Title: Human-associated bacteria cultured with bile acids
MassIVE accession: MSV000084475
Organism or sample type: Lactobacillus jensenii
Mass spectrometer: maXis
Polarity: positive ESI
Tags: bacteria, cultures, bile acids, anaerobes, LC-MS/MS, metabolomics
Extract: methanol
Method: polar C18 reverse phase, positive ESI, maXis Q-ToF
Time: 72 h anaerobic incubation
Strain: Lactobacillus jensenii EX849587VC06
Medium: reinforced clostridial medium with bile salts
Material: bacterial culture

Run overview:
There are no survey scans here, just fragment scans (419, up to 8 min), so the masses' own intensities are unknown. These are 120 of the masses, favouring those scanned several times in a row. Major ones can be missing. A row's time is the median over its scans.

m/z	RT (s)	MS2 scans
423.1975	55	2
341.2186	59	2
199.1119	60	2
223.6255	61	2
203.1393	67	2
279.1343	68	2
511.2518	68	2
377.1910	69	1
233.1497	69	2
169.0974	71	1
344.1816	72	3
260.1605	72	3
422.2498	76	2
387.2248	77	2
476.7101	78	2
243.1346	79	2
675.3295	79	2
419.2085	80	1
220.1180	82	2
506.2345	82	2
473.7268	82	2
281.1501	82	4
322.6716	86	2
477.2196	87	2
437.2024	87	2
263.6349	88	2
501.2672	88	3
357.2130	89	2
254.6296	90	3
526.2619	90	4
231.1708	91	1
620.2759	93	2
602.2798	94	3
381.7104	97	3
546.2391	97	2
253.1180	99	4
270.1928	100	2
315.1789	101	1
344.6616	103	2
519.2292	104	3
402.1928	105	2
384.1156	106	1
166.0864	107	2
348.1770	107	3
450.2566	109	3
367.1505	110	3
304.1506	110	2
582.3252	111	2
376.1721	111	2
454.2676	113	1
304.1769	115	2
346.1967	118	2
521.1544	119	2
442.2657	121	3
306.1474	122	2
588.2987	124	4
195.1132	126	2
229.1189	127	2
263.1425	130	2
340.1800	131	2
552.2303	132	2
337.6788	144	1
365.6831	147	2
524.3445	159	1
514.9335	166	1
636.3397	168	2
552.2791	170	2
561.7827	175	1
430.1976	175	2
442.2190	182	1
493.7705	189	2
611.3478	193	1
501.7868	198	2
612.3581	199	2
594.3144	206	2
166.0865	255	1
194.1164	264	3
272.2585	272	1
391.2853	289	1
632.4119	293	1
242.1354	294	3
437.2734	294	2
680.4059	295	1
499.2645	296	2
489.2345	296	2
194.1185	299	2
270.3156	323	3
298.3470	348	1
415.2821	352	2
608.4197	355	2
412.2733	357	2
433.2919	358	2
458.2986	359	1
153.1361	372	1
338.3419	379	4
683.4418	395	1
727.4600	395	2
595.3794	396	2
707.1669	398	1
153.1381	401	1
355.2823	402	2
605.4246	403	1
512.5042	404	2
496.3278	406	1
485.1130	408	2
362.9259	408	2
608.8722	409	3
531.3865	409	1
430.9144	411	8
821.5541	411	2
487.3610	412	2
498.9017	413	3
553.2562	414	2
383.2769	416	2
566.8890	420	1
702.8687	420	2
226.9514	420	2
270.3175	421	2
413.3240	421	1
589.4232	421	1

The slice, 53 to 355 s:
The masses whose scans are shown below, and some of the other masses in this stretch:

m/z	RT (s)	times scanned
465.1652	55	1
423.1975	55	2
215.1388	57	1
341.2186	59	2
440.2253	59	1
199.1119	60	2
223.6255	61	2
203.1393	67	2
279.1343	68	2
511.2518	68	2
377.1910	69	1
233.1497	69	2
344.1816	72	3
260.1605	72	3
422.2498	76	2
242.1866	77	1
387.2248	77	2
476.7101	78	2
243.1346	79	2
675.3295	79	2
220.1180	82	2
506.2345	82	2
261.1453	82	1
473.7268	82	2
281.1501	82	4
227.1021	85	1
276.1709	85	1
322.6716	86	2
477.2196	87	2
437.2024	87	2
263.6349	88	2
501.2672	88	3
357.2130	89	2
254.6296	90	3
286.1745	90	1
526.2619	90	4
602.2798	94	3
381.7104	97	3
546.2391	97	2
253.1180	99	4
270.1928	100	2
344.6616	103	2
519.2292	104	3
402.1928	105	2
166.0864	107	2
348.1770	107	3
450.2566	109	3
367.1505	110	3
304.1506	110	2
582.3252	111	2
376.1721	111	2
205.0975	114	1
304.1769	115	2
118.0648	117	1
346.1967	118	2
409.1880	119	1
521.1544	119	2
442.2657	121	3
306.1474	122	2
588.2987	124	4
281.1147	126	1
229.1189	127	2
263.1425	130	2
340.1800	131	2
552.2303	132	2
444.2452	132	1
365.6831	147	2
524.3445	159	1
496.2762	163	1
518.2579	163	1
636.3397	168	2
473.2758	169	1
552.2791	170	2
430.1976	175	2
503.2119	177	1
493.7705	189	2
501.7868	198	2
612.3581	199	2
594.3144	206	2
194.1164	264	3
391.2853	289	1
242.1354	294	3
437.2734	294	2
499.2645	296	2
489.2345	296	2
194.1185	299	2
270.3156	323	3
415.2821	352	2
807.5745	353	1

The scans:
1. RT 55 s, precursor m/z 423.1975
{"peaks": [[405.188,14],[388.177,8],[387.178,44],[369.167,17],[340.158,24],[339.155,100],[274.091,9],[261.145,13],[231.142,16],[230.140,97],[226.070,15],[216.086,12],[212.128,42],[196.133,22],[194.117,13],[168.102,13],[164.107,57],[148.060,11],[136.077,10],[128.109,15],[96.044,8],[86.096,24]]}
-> Likely formula C17H30N2O10 ([M+H]+, ion C17H31N2O10+). (p = 0.94).
Possible structures for C17H30N2O10 [M+H]+ (probability): N-Fructosyl isoleucylglutamate, CCC(C)C(NCC1(O)OCC(O)C(O)C1O)C(=O)NC(CCC(=O)O)C(=O)O 14%; CC(C)CC(NCC(=O)C(O)C(O)C(O)CO)C(=O)NC(CCC(=O)O)C(=O)O (in silico) 10%; other 76%
Annotated peaks: m/z 86.096 C5H12N+; m/z 96.044 C5H6NO+; m/z 148.060 C5H10NO4+; m/z 164.107 C10H14NO+; m/z 168.102 C9H14NO2+; m/z 194.117 C11H16NO2+; m/z 196.133 C11H18NO2+; m/z 212.128 C11H18NO3+; m/z 216.086 C9H14NO5+; m/z 230.140 C11H20NO4+ (loss of C6H11NO6); m/z 261.145 C11H21N2O5+ (loss of C6H10O5); m/z 274.091 C11H16NO7+ (loss of C6H15NO3); m/z 339.155 C16H23N2O6+; m/z 369.167 C17H25N2O7+ (loss of 3 H2O); m/z 387.178 C17H27N2O8+ (loss of 2 H2O); m/z 405.188 C17H29N2O9+ (loss of H2O)

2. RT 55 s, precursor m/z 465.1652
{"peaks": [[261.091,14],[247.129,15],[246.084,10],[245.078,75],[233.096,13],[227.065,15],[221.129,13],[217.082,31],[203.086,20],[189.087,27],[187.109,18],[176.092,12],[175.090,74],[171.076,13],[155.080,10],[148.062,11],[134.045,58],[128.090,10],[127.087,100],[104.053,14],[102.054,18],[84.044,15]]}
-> Likely formula C17H28N4O9S ([M+H]+, ion C17H29N4O9S+). (p = 0.98).
Possible structures for C17H28N4O9S [M+H]+ (probability): CSCCC(NC(=O)C(C)N)C(=O)NC(CCC(=O)O)C(=O)NC(CC(=O)O)C(=O)O (in silico) 22%; other 78%
Annotated peaks: m/z 84.044 C4H6NO+; m/z 102.054 C4H8NO2+; m/z 104.053 C4H10NS+; m/z 127.087 C6H11N2O+; m/z 134.045 C4H8NO4+; m/z 171.076 C7H11N2O3+; m/z 175.090 C7H15N2OS+; m/z 187.109 C8H15N2O3+; m/z 189.087 C7H13N2O4+; m/z 217.082 C8H13N2O5+; m/z 221.129 C12H17N2O2+; m/z 245.078 C9H13N2O6+; m/z 247.129 C10H19N2O5+

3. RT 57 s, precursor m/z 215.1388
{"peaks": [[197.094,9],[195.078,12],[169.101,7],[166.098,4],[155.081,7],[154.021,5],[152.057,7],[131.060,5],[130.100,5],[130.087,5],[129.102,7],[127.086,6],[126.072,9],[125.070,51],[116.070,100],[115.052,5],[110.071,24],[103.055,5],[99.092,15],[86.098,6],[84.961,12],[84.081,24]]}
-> Likely formula C10H18N2O3 ([M+H]+, ion C10H19N2O3+). (p = 0.92).
Possible structures for C10H18N2O3 [M+H]+ (probability): Valylproline, CC(C)C(N)C(=O)N1CCCC1C(=O)O 24%; other 76%
Annotated peaks: m/z 84.081 C5H10N+ (loss of C5H9NO3); m/z 99.092 C5H11N2+ (loss of C5H8O3); m/z 116.070 C5H10NO2+ (loss of C5H9NO); m/z 125.070 C6H9N2O+ (loss of C4H10O2); m/z 127.086 C6H11N2O+ (loss of C4H8O2); m/z 129.102 C6H13N2O+ (loss of C4H6O2); m/z 130.087 C6H12NO2+ (loss of C4H7NO); m/z 131.060 C8H7N2+; m/z 155.081 C7H11N2O2+ (loss of C3H8O)

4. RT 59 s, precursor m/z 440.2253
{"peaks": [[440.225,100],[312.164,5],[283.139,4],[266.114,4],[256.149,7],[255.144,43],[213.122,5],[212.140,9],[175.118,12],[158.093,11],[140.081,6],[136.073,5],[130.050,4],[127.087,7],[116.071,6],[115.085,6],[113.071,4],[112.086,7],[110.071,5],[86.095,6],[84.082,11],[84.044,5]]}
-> Elutes with scan 1, and together they fit one molecule, C17H30N2O10, as [M+H]+ there and [M+NH4]+ here. Going by this scan only: Likely formula C18H29N7O6 ([M+H]+, ion C18H30N7O6+). (p = 0.90).
Possible structures for C18H29N7O6 [M+H]+ (probability): N=C(N)NCCCC(NC(=O)C1CCCN1C(=O)CNC(=O)C1CCC(=O)N1)C(=O)O (in silico) 16%; other 84%
Annotated peaks: m/z 84.044 C4H6NO+; m/z 110.071 C5H8N3+; m/z 113.071 C5H9N2O+; m/z 116.071 C5H10NO2+; m/z 127.087 C6H11N2O+; m/z 130.050 C5H8NO3+; m/z 213.122 C10H17N2O3+; m/z 255.144 C11H19N4O3+ (loss of C7H11N3O3); m/z 266.114 C12H16N3O4+ (loss of C6H14N4O2); m/z 283.139 C12H19N4O4+ (loss of C6H11N3O2); m/z 312.164 C8H22N7O6+ (loss of C10H8); m/z 440.225 C18H30N7O6+ (precursor)

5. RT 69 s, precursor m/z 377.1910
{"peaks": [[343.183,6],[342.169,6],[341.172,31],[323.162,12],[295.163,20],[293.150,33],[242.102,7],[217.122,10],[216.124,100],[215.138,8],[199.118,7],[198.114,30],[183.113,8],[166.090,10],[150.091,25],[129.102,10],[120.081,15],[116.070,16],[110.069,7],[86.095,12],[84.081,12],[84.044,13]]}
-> Likely formula C16H28N2O8 ([M+H]+, ion C16H29N2O8+). (p = 0.94).
Possible structures for C16H28N2O8 [M+H]+ (probability): CC(C)C(NCC(=O)C(O)C(O)C(O)CO)C(=O)N1CCCC1C(=O)O (in silico) 14%; other 86%
Annotated peaks: m/z 84.044 C4H6NO+; m/z 84.081 C5H10N+; m/z 116.070 C5H10NO2+; m/z 120.081 C8H10N+; m/z 129.102 C6H13N2O+; m/z 150.091 C9H12NO+; m/z 183.113 C9H15N2O2+ (loss of C7H14O6); m/z 198.114 C10H16NO3+ (loss of C6H13NO5); m/z 216.124 C10H18NO4+ (loss of C6H11NO4); m/z 217.122 C14H17O2+; m/z 242.102 C11H16NO5+ (loss of C5H13NO3); m/z 293.150 C15H21N2O4+; m/z 341.172 C16H25N2O6+ (loss of 2 H2O)

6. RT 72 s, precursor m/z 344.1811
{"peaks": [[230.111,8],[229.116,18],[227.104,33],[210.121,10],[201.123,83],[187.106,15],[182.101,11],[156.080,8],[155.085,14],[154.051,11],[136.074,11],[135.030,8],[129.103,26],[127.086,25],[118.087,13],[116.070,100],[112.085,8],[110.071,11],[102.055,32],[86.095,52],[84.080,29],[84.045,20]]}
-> Likely formula C15H25N3O6 ([M+H]+, ion C15H26N3O6+). (p = 0.95).
Possible structures for C15H25N3O6 [M+H]+ (probability): Glu-Val-Pro, CC(C)C(NC(=O)C(N)CCC(=O)O)C(=O)N1CCCC1C(=O)O 47%; Val-Glu-Pro, CC(C)C(N)C(=O)NC(CCC(=O)O)C(=O)N1CCCC1C(=O)O 3%; other 50%
Annotated peaks: m/z 84.045 C4H6NO+; m/z 102.055 C4H8NO2+; m/z 110.071 C5H8N3+; m/z 116.070 C5H10NO2+; m/z 118.087 C5H12NO2+; m/z 127.086 C6H11N2O+; m/z 154.051 C7H8NO3+ (loss of C8H18N2O3); m/z 155.085 C12H11+; m/z 201.123 C9H17N2O3+ (loss of C6H9NO3); m/z 227.104 C10H15N2O4+ (loss of C5H11NO2)

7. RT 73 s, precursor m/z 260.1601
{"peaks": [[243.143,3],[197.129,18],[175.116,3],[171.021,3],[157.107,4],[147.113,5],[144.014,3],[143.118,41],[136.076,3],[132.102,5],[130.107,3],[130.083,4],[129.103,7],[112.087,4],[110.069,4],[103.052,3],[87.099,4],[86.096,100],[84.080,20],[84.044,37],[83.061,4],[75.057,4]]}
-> Likely formula C11H21N3O4 ([M+H]+, ion C11H22N3O4+). (p = 0.97).
Possible structures for C11H21N3O4 [M+H]+ (probability): Gly-Ile-Ala, CCC(C)C(NC(=O)CN)C(=O)NC(C)C(=O)O 9%; Gly-Ala-Ile, CCC(C)C(NC(=O)C(C)NC(=O)CN)C(=O)O 6%; Ala-Gly-Ile, CCC(C)C(NC(=O)CNC(=O)C(C)N)C(=O)O 4%; Gly-Leu-Ala, CC(C)CC(NC(=O)CN)C(=O)NC(C)C(=O)O 3%; other 78%
Annotated peaks: m/z 84.044 C4H6NO+ (loss of C7H16N2O3); m/z 86.096 C5H12N+ (loss of C6H10N2O4); m/z 112.087 C5H10N3+ (loss of C6H12O4); m/z 129.103 C6H13N2O+ (loss of C5H9NO3); m/z 132.102 C6H14NO2+ (loss of C5H8N2O2); m/z 143.118 C7H15N2O+ (loss of C4H7NO3); m/z 147.113 C6H15N2O2+ (loss of C5H7NO2); m/z 197.129 C10H17N2O2+ (loss of CH5NO2)

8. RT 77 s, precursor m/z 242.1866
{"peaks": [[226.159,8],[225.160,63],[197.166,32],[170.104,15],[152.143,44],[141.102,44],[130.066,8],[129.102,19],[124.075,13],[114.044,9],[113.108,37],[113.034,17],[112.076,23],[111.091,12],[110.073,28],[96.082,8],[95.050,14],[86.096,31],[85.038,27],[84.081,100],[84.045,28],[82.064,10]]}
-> Ion formula probably C12H24N3O2+. (p = 0.58).
Possible structures for C12H25N3O3 [M+H-H2O]+ (probability): H-Lys-Leu-OH, CC(C)CC(NC(=O)C(N)CCCCN)C(=O)O 10%; other 90%
Annotated peaks: m/z 82.064 C5H8N+ (loss of C7H16N2O2); m/z 84.045 C4H6NO+ (loss of C8H18N2O); m/z 84.081 C5H10N+ (loss of C7H14N2O2); m/z 86.096 C5H12N+ (loss of C7H12N2O2); m/z 95.050 C6H7O+ (loss of C6H17N3O); m/z 111.091 C6H11N2+ (loss of C6H13NO2); m/z 112.076 C6H10NO+ (loss of C6H14N2O); m/z 113.034 C4H5N2O2+ (loss of C8H19N); m/z 113.108 C6H13N2+ (loss of C6H11NO2); m/z 124.075 C7H10NO+ (loss of C5H14N2O); m/z 129.102 C6H13N2O+ (loss of C6H11NO); m/z 130.066 C9H8N+; m/z 141.102 C7H13N2O+ (loss of C5H11NO); m/z 152.143 C10H18N+ (loss of C2H6N2O2); m/z 197.166 C11H21N2O+ (loss of CH3NO); m/z 225.160 C12H21N2O2+ (loss of NH3)

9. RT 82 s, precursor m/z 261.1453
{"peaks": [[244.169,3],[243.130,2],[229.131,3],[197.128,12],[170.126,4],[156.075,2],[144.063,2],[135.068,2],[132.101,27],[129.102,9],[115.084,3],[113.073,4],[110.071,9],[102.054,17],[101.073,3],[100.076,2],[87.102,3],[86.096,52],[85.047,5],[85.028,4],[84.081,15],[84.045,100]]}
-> Likely formula C11H20N2O5 ([M+H]+, ion C11H21N2O5+). (p = 0.96).
Possible structures for C11H20N2O5 [M+H]+ (probability): Glu-Leu, CC(C)CC(NC(=O)C(N)CCC(=O)O)C(=O)O 50%; glutamylisoleucine, CCC(C)C(NC(=O)C(N)CCC(=O)O)C(=O)O 4%; other 46%
Annotated peaks: m/z 84.045 C4H6NO+ (loss of C7H15NO4); m/z 84.081 C5H10N+ (loss of C6H11NO5); m/z 86.096 C5H12N+ (loss of C6H9NO5); m/z 102.054 C4H8NO2+ (loss of C7H13NO3); m/z 129.102 C6H13N2O+ (loss of C5H8O4); m/z 132.101 C6H14NO2+ (loss of C5H7NO3); m/z 197.128 C10H17N2O2+ (loss of CH2O2 + H2O)

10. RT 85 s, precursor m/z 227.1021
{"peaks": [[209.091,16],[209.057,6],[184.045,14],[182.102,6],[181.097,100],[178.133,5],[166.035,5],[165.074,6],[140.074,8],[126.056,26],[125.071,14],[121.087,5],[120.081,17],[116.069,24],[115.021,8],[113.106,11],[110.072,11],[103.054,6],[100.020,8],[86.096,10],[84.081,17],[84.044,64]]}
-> Likely formula C10H14N2O4 ([M+H]+, ion C10H15N2O4+). (p = 0.93).
Possible structures for C10H14N2O4 [M+H]+ (probability): Cyclo(Pro-Glu), O=C(O)CCC1NC(=O)C2CCCN2C1=O 29%; PyroGlu-Pro, O=C1CCC(C(=O)N2CCCC2C(=O)O)N1 5%; other 66%
Annotated peaks: m/z 84.044 C4H6NO+ (loss of C6H9NO3); m/z 84.081 C5H10N+ (loss of C5H5NO4); m/z 86.096 C5H12N+ (loss of C5H3NO4); m/z 103.054 C8H7+ (loss of C2H8N2O4); m/z 120.081 C8H10N+ (loss of C2H5NO4); m/z 125.071 C6H9N2O+ (loss of C4H6O3); m/z 181.097 C9H13N2O2+ (loss of CH2O2); m/z 209.091 C10H13N2O3+ (loss of H2O)

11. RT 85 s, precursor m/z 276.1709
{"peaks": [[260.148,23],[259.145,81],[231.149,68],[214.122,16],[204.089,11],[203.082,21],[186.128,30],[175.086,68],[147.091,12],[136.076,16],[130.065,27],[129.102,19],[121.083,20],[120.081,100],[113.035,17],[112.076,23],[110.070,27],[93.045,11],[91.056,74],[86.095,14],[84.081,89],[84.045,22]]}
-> Likely formula C15H21N3O2 ([M+H]+, ion C15H22N3O2+). (p = 0.92).
Possible structures for C15H21N3O2 [M+H]+ (probability): 3-(4-aminobutyl)-6-benzylpiperazine-2,5-dione, NCCCCC1NC(=O)C(Cc2ccccc2)NC1=O 17%; CC(C)(N)CC1NC(=O)C(Cc2ccccc2)NC1=O (in silico) 5%; other 78%
Annotated peaks: m/z 84.045 C4H6NO+ (loss of C11H16N2O); m/z 84.081 C5H10N+ (loss of C10H12N2O2); m/z 93.045 C5H5N2+ (loss of C10H17NO2); m/z 112.076 C6H10NO+ (loss of C9H12N2O); m/z 113.035 C4H5N2O2+ (loss of C11H17N); m/z 120.081 C8H10N+ (loss of C7H12N2O2); m/z 129.102 C6H13N2O+ (loss of C9H9NO); m/z 130.065 C9H8N+ (loss of C6H14N2O2); m/z 136.076 C8H10NO+ (loss of C7H12N2O); m/z 147.091 C9H11N2+ (loss of C6H11NO2); m/z 175.086 C10H11N2O+ (loss of C5H11NO); m/z 186.128 C13H16N+ (loss of C2H6N2O2); m/z 203.082 C11H11N2O2+ (loss of C4H11N); m/z 204.089 C11H12N2O2+•; m/z 214.122 C14H16NO+ (loss of CH6N2O); m/z 231.149 C14H19N2O+ (loss of CH3NO); m/z 259.145 C15H19N2O2+ (loss of NH3)

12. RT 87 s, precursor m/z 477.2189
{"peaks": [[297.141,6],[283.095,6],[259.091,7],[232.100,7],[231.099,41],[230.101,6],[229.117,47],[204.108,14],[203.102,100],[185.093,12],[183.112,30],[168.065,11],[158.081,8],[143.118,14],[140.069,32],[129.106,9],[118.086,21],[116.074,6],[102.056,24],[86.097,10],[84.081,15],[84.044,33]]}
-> Likely formula C19H32N4O10 ([M+H]+, ion C19H33N4O10+). (p = 0.93).
Possible structures for C19H32N4O10 [M+H]+ (probability): CC(C)C(NC(=O)C(CCC(=O)O)NC(=O)C(CCC(=O)O)NC(=O)C(N)C(C)O)C(=O)O (in silico) 14%; other 86%
Annotated peaks: m/z 84.044 C4H6NO+; m/z 84.081 C5H10N+; m/z 86.097 C5H12N+; m/z 102.056 C4H8NO2+; m/z 118.086 C5H12NO2+; m/z 140.069 C5H8N4O+•; m/z 143.118 C7H15N2O+; m/z 158.081 C7H12NO3+; m/z 168.065 C8H10NO3+; m/z 183.112 C9H15N2O2+; m/z 185.093 C8H13N2O3+; m/z 203.102 C8H15N2O4+; m/z 229.117 C10H17N2O4+; m/z 231.099 C12H13N3O2+•; m/z 259.091 C10H15N2O6+; m/z 283.095 C17H15O4+; m/z 297.141 C9H21N4O7+ (loss of C10H12O3)

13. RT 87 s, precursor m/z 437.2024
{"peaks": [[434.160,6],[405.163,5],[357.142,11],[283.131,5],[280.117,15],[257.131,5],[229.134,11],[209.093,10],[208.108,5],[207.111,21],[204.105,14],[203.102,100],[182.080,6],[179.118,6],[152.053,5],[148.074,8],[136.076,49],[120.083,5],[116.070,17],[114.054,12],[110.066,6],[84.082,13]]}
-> Likely formula C20H28N4O7 ([M+H]+, ion C20H29N4O7+). (p = 0.94).
Annotated peaks: m/z 114.054 C5H8NO2+; m/z 116.070 C5H10NO2+; m/z 136.076 C8H10NO+; m/z 179.118 C10H15N2O+; m/z 203.102 C8H15N2O4+; m/z 208.108 C10H14N3O2+; m/z 209.093 C10H13N2O3+; m/z 229.134 C14H17N2O+; m/z 357.142 C14H21N4O7+ (loss of C6H8)

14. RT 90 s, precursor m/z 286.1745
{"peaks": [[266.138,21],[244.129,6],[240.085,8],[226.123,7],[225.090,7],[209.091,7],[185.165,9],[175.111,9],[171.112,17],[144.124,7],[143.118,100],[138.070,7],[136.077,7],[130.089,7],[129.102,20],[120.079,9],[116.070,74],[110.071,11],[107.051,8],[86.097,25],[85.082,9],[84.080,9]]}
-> Likely formula C13H23N3O4 ([M+H]+, ion C13H24N3O4+). (p = 0.91). Likely class: Carboxylic acids and derivatives.
Possible structures for C13H23N3O4 [M+H]+ (probability): Gly-Leu-Pro, CC(C)CC(NC(=O)CN)C(=O)N1CCCC1C(=O)O 26%; Gly-Ile-Pro, CCC(C)C(NC(=O)CN)C(=O)N1CCCC1C(=O)O 11%; CC(C)CC(N)C(=O)NCC(=O)N1CCCC1C(=O)O 5%; other 58%
Annotated peaks: m/z 86.097 C5H12N+; m/z 110.071 C5H8N3+ (loss of C8H16O4); m/z 116.070 C5H10NO2+ (loss of C8H14N2O2); m/z 129.102 C6H13N2O+ (loss of C7H11NO3); m/z 143.118 C7H15N2O+ (loss of C6H9NO3); m/z 171.112 C8H15N2O2+ (loss of C5H9NO2); m/z 175.111 C12H15O+; m/z 185.165 C10H21N2O+ (loss of C3H3NO3); m/z 209.091 C10H13N2O3+; m/z 244.129 C10H18N3O4+ (loss of C3H6)

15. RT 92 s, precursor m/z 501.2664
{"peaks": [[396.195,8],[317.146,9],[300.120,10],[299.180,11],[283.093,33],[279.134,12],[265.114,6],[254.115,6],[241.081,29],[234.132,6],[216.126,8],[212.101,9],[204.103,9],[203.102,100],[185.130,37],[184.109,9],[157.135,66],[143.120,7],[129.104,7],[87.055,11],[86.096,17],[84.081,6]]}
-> Likely formula C21H36N6O8 ([M+H]+, ion C21H37N6O8+). (p = 0.94).
Possible structures for C21H36N6O8 [M+H]+ (probability): CC(C)CC(NC(=O)C(C)N)C(=O)NC(CC(N)=O)C(=O)N1CCCC1C(=O)NC(CO)C(=O)O (in silico) 7%; CCC(C)C(NC(=O)C(C)N)C(=O)NC(CC(N)=O)C(=O)N1CCCC1C(=O)NC(CO)C(=O)O (in silico) 4%; other 89%
Annotated peaks: m/z 84.081 C5H10N+; m/z 86.096 C5H12N+; m/z 87.055 C3H7N2O+; m/z 184.109 C8H14N3O2+; m/z 185.130 C9H17N2O2+; m/z 203.102 C8H15N2O4+; m/z 265.114 C8H17N4O6+; m/z 279.134 C14H19N2O4+; m/z 283.093 C12H15N2O6+; m/z 317.146 C12H21N4O6+ (loss of C9H16N2O2)

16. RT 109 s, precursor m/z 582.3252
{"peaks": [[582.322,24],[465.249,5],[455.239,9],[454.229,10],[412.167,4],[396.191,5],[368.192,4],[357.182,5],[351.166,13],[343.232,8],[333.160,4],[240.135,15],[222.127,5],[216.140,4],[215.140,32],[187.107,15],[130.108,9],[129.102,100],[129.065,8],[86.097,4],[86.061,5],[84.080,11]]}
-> Likely formula C26H43N7O8 ([M+H]+, ion C26H44N7O8+). (p = 0.93). Likely class: Polypeptides.
Annotated peaks: m/z 86.097 C5H12N+; m/z 129.065 C5H9N2O2+; m/z 129.102 C6H13N2O+; m/z 215.140 C10H19N2O3+; m/z 222.127 C16H16N+; m/z 240.135 C11H18N3O3+; m/z 351.166 C16H23N4O5+; m/z 357.182 C20H25N2O4+; m/z 368.192 C16H26N5O5+; m/z 454.229 C20H32N5O7+ (loss of C6H12N2O); m/z 582.322 C26H44N7O8+ (precursor)

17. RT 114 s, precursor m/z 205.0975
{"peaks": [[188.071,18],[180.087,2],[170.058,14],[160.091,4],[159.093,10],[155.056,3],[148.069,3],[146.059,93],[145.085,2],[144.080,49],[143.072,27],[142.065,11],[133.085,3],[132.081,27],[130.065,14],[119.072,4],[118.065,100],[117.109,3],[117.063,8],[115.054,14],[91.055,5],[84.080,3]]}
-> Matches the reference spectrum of Tryptophan. Formula C11H12N2O2, ion [M+H]+, structure NC(Cc1c[nH]c2ccccc12)C(=O)O.
Annotated peaks: m/z 91.055 C7H7+ (loss of C4H6N2O2); m/z 115.054 C9H7+ (loss of C2H6N2O2); m/z 118.065 C8H8N+ (*c1c[nH]c2ccccc12); m/z 130.065 C9H8N+ indolylmethyl (quinolinium); m/z 132.081 C9H10N+ (*Cc1c[nH]c2ccccc12); m/z 142.065 C10H8N+ (loss of CH5NO2); m/z 143.072 C10H9N+•; m/z 144.080 C10H10N+ (loss of CH3NO2); m/z 146.059 C9H8NO+ (loss of C2H5NO); m/z 188.071 C11H10NO2+ (loss of NH3)

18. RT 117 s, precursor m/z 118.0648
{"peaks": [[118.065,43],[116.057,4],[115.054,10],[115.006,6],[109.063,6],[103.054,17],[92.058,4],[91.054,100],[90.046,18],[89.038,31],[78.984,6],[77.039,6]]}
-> Ion formula C8H8N+; adduct and structure open. (p = 1.00).
Annotated peaks: m/z 77.039 C6H5+ (loss of C2H3N); m/z 89.038 C7H5+ (loss of CH3N); m/z 90.046 C7H6+•; m/z 91.054 C7H7+ (loss of HCN); m/z 118.065 C8H8N+ (precursor)

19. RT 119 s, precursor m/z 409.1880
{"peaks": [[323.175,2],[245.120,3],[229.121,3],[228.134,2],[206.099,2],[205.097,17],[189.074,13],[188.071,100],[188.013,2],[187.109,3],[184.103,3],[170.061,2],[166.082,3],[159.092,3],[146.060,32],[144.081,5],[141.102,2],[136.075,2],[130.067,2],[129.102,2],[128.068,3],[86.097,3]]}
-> Ion formula C22H25N4O4+; adduct and structure open. (p = 0.99).
Annotated peaks: m/z 144.081 C10H10N+; m/z 146.060 C9H8NO+; m/z 188.071 C11H10NO2+; m/z 205.097 C11H13N2O2+

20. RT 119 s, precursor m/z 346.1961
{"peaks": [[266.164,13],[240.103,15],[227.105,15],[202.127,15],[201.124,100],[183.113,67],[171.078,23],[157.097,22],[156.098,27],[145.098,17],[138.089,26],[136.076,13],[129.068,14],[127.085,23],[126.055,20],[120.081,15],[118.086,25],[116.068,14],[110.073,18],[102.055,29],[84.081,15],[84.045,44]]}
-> Likely formula C15H27N3O6 ([M+H]+, ion C15H28N3O6+). (p = 0.91).
Annotated peaks: m/z 84.045 C4H6NO+; m/z 84.081 C5H10N+; m/z 102.055 C4H8NO2+; m/z 118.086 C5H12NO2+; m/z 120.081 C8H10N+; m/z 126.055 C6H8NO2+; m/z 136.076 C8H10NO+; m/z 157.097 C7H13N2O2+ (loss of C8H15NO4); m/z 183.113 C9H15N2O2+ (loss of C6H13NO4); m/z 201.124 C9H17N2O3+ (loss of C6H11NO3); m/z 227.105 C13H13N3O+•; m/z 266.164 C14H22N2O3+•

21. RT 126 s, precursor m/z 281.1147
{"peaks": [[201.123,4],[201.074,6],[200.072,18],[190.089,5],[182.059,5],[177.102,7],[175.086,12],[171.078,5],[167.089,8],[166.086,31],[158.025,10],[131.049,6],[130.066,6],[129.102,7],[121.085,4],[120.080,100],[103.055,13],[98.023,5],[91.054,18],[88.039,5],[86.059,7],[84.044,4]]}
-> C13H16N2O5, [M+H]+: Asp-Phe or an isomer (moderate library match). OC(=O)CC(N)C(O)=NC(Cc1ccccc1)C(=O)O.
Annotated peaks: m/z 88.039 C3H6NO2+ (loss of C10H11NO3); m/z 91.054 C7H7+ (loss of C6H10N2O5); m/z 120.080 C8H10N+ (loss of C5H7NO5); m/z 130.066 C9H8N+ (loss of C4H9NO5); m/z 131.049 C9H7O+ (loss of C4H10N2O4); m/z 166.086 C9H12NO2+ (loss of C4H5NO3); m/z 175.086 C10H11N2O+ (loss of C3H6O4); m/z 200.072 C12H10NO2+

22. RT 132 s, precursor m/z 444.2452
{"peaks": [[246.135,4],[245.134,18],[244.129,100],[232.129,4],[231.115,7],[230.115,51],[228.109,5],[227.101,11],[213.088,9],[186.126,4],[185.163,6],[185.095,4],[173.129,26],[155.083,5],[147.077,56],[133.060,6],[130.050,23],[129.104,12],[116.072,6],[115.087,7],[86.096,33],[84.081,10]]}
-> Likely formula C19H33N5O7 ([M+H]+, ion C19H34N5O7+). (p = 0.93).
Annotated peaks: m/z 84.081 C5H10N+; m/z 86.096 C5H12N+; m/z 115.087 C5H11N2O+; m/z 130.050 C5H8NO3+; m/z 147.077 C5H11N2O3+; m/z 173.129 C8H17N2O2+; m/z 213.088 C9H13N2O4+; m/z 244.129 C10H18N3O4+

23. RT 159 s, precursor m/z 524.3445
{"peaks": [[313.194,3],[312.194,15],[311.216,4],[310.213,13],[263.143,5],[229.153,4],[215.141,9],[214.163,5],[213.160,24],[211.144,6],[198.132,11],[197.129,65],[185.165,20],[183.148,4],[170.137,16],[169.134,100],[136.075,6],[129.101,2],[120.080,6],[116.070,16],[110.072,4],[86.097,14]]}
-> Likely formula C26H45N5O6 ([M+H]+, ion C26H46N5O6+). (p = 0.98).
Possible structures for C26H45N5O6 [M+H]+ (probability): CC(C)CC(NC(=O)C(N)C(C)C)C(=O)N1CCCC1C(=O)NC(C(=O)N1CCCC1C(=O)O)C(C)C 45%; CCC(C)C(NC(=O)C(N)C(C)C)C(=O)N1CCCC1C(=O)NC(C(=O)N1CCCC1C(=O)O)C(C)C (in silico) 5%; other 50%
Annotated peaks: m/z 86.097 C5H12N+; m/z 110.072 C5H8N3+; m/z 116.070 C5H10NO2+; m/z 120.080 C8H10N+; m/z 136.075 C8H10NO+; m/z 169.134 C9H17N2O+; m/z 185.165 C10H21N2O+; m/z 197.129 C10H17N2O2+; m/z 211.144 C11H19N2O2+; m/z 213.160 C11H21N2O2+; m/z 263.143 C19H19O+; m/z 310.213 C16H28N3O3+; m/z 312.194 C17H28O5+•

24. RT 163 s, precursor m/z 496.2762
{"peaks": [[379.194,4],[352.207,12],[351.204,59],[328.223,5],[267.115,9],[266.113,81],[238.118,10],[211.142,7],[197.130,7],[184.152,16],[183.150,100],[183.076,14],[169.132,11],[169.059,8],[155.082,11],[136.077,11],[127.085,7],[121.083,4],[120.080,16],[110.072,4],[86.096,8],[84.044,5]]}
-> Likely formula C23H37N5O7 ([M+H]+, ion C23H38N5O7+). (p = 0.96).
Possible structures for C23H37N5O7 [M+H]+ (probability): CCC(C)C(NC(=O)C1CCCN1C(=O)CNC(=O)C1CCC(=O)N1)C(=O)NC(C(=O)O)C(C)C (in silico) 15%; CC(C)CC(NC(=O)C1CCCN1C(=O)CNC(=O)C1CCC(=O)N1)C(=O)NC(C(=O)O)C(C)C (in silico) 4%; other 81%
Annotated peaks: m/z 84.044 C4H6NO+; m/z 86.096 C5H12N+; m/z 110.072 C5H8N3+; m/z 155.082 C7H11N2O2+; m/z 183.076 C8H11N2O3+; m/z 183.150 C10H19N2O+; m/z 197.130 C10H17N2O2+; m/z 238.118 C11H16N3O3+; m/z 266.113 C12H16N3O4+; m/z 328.223 C16H30N3O4+ (loss of C7H8N2O3); m/z 351.204 C17H27N4O4+ (loss of C6H11NO3)

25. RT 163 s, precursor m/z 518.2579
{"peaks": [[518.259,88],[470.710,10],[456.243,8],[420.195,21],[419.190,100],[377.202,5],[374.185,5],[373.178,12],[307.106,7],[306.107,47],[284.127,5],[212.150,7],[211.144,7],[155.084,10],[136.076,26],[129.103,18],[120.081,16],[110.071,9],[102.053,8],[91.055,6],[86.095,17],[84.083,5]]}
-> Appears at about the same time as scan 24, and together they fit one molecule, C23H37N5O7, as [M+H]+ there and [M+Na]+ here. That would make the ion C23H37N5NaO7+.
Annotated peaks: m/z 86.095 C5H12N+; m/z 91.055 C7H7+; m/z 110.071 C5H8N3+; m/z 120.081 C8H10N+; m/z 129.103 C6H13N2O+; m/z 136.076 C8H10NO+; m/z 211.144 C11H19N2O2+; m/z 212.150 C9H18N5O+; m/z 373.178 C20H25N2O5+; m/z 419.190 C18H28N4NaO6+ (loss of C5H9NO); m/z 518.259 C23H37N5NaO7+ (precursor)

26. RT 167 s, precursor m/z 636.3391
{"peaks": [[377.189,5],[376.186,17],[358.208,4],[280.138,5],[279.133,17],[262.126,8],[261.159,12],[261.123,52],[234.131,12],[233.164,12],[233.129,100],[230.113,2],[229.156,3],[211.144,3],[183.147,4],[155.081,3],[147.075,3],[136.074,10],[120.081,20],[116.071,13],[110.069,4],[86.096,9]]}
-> Likely formula C34H45N5O7 ([M+H]+, ion C34H46N5O7+). (p = 0.99).
Possible structures for C34H45N5O7 [M+H]+ (probability): CCC(C)C(NC(=O)C(N)Cc1ccccc1)C(=O)N1CCCC1C(=O)NC(Cc1ccc(O)cc1)C(=O)N1CCCC1C(=O)O (in silico) 7%; CC(C)CC(NC(=O)C(N)Cc1ccccc1)C(=O)N1CCCC1C(=O)NC(Cc1ccc(O)cc1)C(=O)N1CCCC1C(=O)O (in silico) 5%; other 88%
Annotated peaks: m/z 86.096 C5H12N+; m/z 116.071 C5H10NO2+; m/z 120.081 C8H10N+; m/z 233.129 C13H17N2O2+; m/z 261.123 C14H17N2O3+; m/z 261.159 C15H21N2O2+; m/z 279.133 C14H19N2O4+; m/z 358.208 C15H28N5O5+; m/z 376.186 C19H26N3O5+

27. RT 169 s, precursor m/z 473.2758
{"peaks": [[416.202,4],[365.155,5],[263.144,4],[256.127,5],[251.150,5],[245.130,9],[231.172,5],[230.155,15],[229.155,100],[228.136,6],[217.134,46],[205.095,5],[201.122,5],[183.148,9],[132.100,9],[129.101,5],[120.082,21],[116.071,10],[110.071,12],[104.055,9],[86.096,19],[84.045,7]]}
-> Likely formula C25H36N4O5 ([M+H]+, ion C25H37N4O5+). (p = 0.94).
Possible structures for C25H36N4O5 [M+H]+ (probability): CCC(C)C(NC(=O)C1CCCN1C(=O)C(Cc1ccccc1)NC(=O)C1CCCN1)C(=O)O (in silico) 8%; CC(C)CC(NC(=O)C1CCCN1C(=O)C(Cc1ccccc1)NC(=O)C1CCCN1)C(=O)O (in silico) 6%; other 86%
Annotated peaks: m/z 84.045 C4H6NO+; m/z 86.096 C5H12N+; m/z 110.071 C5H8N3+; m/z 116.071 C5H10NO2+; m/z 120.082 C8H10N+; m/z 183.148 C10H19N2O+; m/z 217.134 C13H17N2O+; m/z 229.155 C11H21N2O3+; m/z 230.155 C15H20NO+; m/z 251.150 C12H19N4O2+; m/z 263.144 C19H19O+

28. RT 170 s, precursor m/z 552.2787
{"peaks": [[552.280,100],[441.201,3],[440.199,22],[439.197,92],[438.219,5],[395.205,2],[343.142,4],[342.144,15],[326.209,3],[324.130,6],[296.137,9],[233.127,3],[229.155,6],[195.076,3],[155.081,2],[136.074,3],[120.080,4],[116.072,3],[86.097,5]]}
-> Likely formula C27H39N5O6 ([M+Na]+, ion C27H39N5NaO6+). (p = 0.99). Likely class: Polypeptides.
Possible structures for C27H39N5O6 [M+Na]+ (probability): CCC(C)C(NC(=O)C1CCCN1C(=O)C(Cc1ccccc1)NC(=O)C1CCCN1C(=O)CN)C(=O)O 48%; CC(C)CC(NC(=O)C1CCCN1C(=O)C(Cc1ccccc1)NC(=O)C1CCCN1C(=O)CN)C(=O)O 11%; other 41%
Annotated peaks: m/z 86.097 C5H12N+; m/z 120.080 C8H10N+; m/z 343.142 C20H20N2NaO2+; m/z 552.280 C27H39N5NaO6+ (precursor)

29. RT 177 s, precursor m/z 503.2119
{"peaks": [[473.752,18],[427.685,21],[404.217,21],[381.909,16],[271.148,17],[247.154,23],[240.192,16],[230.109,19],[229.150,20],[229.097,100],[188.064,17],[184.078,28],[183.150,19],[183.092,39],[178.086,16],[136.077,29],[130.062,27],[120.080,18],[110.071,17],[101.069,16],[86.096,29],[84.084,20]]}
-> Ion C23H26F3N8O2+; neutral C23H25F3N8O2, RDBE 14; structure open.
Annotated peaks: m/z 86.096 C5H12N+; m/z 110.071 C5H8N3+; m/z 120.080 C8H10N+; m/z 130.062 C4H8N3O2+; m/z 136.077 C5H11FNO2+; m/z 183.150 C10H19N2O+; m/z 184.078 C9H11FNO2+; m/z 229.150 C12H19F2N2+; m/z 230.109 C13H13FN3+; m/z 247.154 C13H19N4O+; m/z 404.217 C22H26N7O+ (loss of CF3NO)

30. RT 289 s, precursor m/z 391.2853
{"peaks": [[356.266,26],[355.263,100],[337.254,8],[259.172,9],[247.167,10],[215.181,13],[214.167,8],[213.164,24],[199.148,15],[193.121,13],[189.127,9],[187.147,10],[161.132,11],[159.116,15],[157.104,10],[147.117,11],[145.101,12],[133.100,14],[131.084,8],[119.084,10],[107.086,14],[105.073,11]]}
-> cholic acid, C24H40O5, [M+H-H2O]+, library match (level 2). SMILES C1(O)CC2CC(O)CCC2(C)C2CC(O)C3(C)C(C(C)CCC(=O)O)CCC3C12 The isomer 1,3,12-Trihydroxycholan-24-oic acid (CC(CCC(=O)O)C1CCC2C3CCC4CC(O)CC(O)C4(C)C3CC(O)C12C) fits about as well.
Annotated peaks: m/z 107.086 C8H11+; m/z 133.100 C10H13+; m/z 145.101 C11H13+; m/z 147.117 C11H15+; m/z 159.116 C12H15+; m/z 161.132 C12H17+; m/z 199.148 C15H19+ (loss of C9H20O4); m/z 213.164 C16H21+ (loss of C8H18O4); m/z 215.181 C16H23+ (loss of C8H16O4); m/z 337.254 C24H33O+ (loss of 3 H2O); m/z 355.263 C24H35O2+ (loss of 2 H2O)

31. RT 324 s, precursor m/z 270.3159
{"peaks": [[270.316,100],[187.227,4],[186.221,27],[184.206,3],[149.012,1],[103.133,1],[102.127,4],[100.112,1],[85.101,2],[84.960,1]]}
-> Ion formula C18H40N+; adduct and structure open. (p = 1.00).
Annotated peaks: m/z 85.101 C6H13+ (loss of C12H27N); m/z 102.127 C6H16N+ (loss of C12H24); m/z 184.206 C12H26N+ (loss of C6H14); m/z 186.221 C12H28N+ (loss of C6H12); m/z 270.316 C18H40N+ (precursor)

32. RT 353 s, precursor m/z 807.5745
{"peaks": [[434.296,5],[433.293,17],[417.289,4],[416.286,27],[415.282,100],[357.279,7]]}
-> Ion formula C48H80NaO8+; adduct and structure open. (p = 0.97)

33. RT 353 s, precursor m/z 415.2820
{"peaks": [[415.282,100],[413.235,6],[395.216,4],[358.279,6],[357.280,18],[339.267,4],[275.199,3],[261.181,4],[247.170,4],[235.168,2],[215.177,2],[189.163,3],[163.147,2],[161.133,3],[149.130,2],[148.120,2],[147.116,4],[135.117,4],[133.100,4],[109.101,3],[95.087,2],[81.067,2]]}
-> [M+Na]+ of C24H40O4; probably Deoxycholic acid, CC(CCC(=O)O)C1CCC2C3CCC4CC(O)CCC4(C)C3CC(O)C12C or a near isomer. (p = 0.85). Likely class: Steroids and steroid derivatives.
Possible structures for C24H40O4 [M+Na]+ (probability): Deoxycholic acid, CC(CCC(=O)O)C1CCC2C3CCC4CC(O)CCC4(C)C3CC(O)C12C 33%; CC(CCC(=O)O)C1CCC2C3CCC4CC(O)CCC4(C)C3C(O)CC12C 8%; CC(CCC(=O)O)C1CC(O)C2C3CCC4CC(O)CCC4(C)C3CCC12C 4%; Avideoxycholic acid, CC(CCC(=O)O)C1C(O)CC2C3CCC4CC(O)CCC4(C)C3CCC21C 4%; 1beta,3alpha-Dihydroxy-5beta-cholan-24-oic Acid, CC(CCC(=O)O)C1CCC2C3CCC4CC(O)CC(O)C4(C)C3CCC12C 3%; other 48%
Annotated peaks: m/z 109.101 C8H13+; m/z 133.100 C10H13+; m/z 135.117 C10H15+; m/z 147.116 C11H15+; m/z 161.133 C12H17+; m/z 189.163 C14H21+; m/z 247.170 C16H23O2+ (loss of C8H17NaO2); m/z 261.181 C15H26NaO2+ (loss of C9H14O2); m/z 357.280 C24H37O2+; m/z 415.282 C24H40NaO4+ (precursor)

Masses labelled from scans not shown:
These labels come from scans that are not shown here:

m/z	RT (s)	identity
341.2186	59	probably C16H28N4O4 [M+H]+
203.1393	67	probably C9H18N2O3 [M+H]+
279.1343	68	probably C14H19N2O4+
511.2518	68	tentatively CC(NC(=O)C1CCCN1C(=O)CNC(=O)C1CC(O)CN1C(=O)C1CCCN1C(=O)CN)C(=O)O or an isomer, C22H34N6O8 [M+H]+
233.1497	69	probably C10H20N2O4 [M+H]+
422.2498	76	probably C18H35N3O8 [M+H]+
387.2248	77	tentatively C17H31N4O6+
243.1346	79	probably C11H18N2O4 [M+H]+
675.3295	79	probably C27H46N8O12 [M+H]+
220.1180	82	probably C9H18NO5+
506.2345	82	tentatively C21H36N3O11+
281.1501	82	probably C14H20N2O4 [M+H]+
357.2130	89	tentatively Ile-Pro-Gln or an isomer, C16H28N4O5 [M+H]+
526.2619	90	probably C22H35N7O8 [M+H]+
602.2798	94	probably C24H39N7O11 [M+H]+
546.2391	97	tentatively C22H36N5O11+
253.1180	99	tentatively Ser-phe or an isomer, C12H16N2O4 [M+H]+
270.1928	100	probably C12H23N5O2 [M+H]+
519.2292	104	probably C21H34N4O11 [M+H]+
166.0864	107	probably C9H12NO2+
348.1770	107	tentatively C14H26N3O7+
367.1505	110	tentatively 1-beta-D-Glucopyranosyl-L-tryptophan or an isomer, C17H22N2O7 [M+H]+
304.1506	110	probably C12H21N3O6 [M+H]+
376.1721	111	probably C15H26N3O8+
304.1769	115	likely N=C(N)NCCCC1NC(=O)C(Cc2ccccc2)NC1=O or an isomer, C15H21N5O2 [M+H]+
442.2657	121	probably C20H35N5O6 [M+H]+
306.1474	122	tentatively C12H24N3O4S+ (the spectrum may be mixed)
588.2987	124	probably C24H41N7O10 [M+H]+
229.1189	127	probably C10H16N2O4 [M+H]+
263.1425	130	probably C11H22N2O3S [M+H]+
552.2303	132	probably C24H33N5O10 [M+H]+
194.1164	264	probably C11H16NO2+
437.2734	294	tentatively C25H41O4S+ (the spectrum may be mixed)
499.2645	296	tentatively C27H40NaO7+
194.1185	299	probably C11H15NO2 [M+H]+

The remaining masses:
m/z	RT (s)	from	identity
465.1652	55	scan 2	probably C17H28N4O9S [M+H]+
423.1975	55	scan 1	probably C17H30N2O10 [M+H]+
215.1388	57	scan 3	probably C10H18N2O3 [M+H]+
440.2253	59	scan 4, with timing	probably C18H29N7O6 [M+H]+, though it may just be [M+NH4]+ of the molecule that gives 423.1975 (C17H30N2O10)
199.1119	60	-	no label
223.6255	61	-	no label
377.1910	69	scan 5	probably C16H28N2O8 [M+H]+
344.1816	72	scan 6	probably C15H25N3O6 [M+H]+
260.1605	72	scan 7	probably C11H21N3O4 [M+H]+
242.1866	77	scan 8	tentatively C12H24N3O2+
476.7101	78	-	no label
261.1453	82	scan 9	probably C11H20N2O5 [M+H]+
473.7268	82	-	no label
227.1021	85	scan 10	probably C10H14N2O4 [M+H]+
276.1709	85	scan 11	probably C15H21N3O2 [M+H]+
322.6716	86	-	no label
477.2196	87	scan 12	probably C19H32N4O10 [M+H]+
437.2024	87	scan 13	probably C20H28N4O7 [M+H]+
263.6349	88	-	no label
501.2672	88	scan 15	probably C21H36N6O8 [M+H]+
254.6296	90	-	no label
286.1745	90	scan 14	probably C13H23N3O4 [M+H]+
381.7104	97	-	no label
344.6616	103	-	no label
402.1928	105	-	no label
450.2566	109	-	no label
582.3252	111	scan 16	probably C26H43N7O8 [M+H]+
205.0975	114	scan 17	putatively Tryptophan, C11H12N2O2 [M+H]+
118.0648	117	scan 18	C8H8N+
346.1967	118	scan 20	probably C15H27N3O6 [M+H]+
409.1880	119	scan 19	C22H25N4O4+
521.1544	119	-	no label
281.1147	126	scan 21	tentatively Asp-Phe or an isomer, C13H16N2O5 [M+H]+
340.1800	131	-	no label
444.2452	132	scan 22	probably C19H33N5O7 [M+H]+
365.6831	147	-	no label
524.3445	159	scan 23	probably C26H45N5O6 [M+H]+
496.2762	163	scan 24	probably C23H37N5O7 [M+H]+
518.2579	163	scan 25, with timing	probably [M+Na]+ of the molecule that gives 496.2762 (C23H37N5O7)
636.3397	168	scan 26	probably C34H45N5O7 [M+H]+
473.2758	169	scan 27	probably C25H36N4O5 [M+H]+
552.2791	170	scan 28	probably C27H39N5O6 [M+Na]+
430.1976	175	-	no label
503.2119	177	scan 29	C23H26F3N8O2+
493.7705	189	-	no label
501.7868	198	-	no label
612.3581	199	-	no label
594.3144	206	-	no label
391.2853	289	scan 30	putatively cholic acid or an isomer, C24H40O5 [M+H-H2O]+
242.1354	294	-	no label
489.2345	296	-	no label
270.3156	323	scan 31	C18H40N+
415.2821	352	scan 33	likely Deoxycholic acid or an isomer, C24H40O4 [M+Na]+
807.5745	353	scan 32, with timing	probably [2M+Na]+ of the molecule that gives 415.2821 (likely Deoxycholic acid or an isomer)

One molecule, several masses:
- At 163 s, 2 masses probably come from one molecule, C23H37N5O7: 496.2762 [M+H]+ and 518.2579 [M+Na]+.
- At 352 s, 2 masses probably come from one molecule, likely Deoxycholic acid or an isomer (C24H40O4): 415.2821 [M+Na]+ and 807.5745 [2M+Na]+.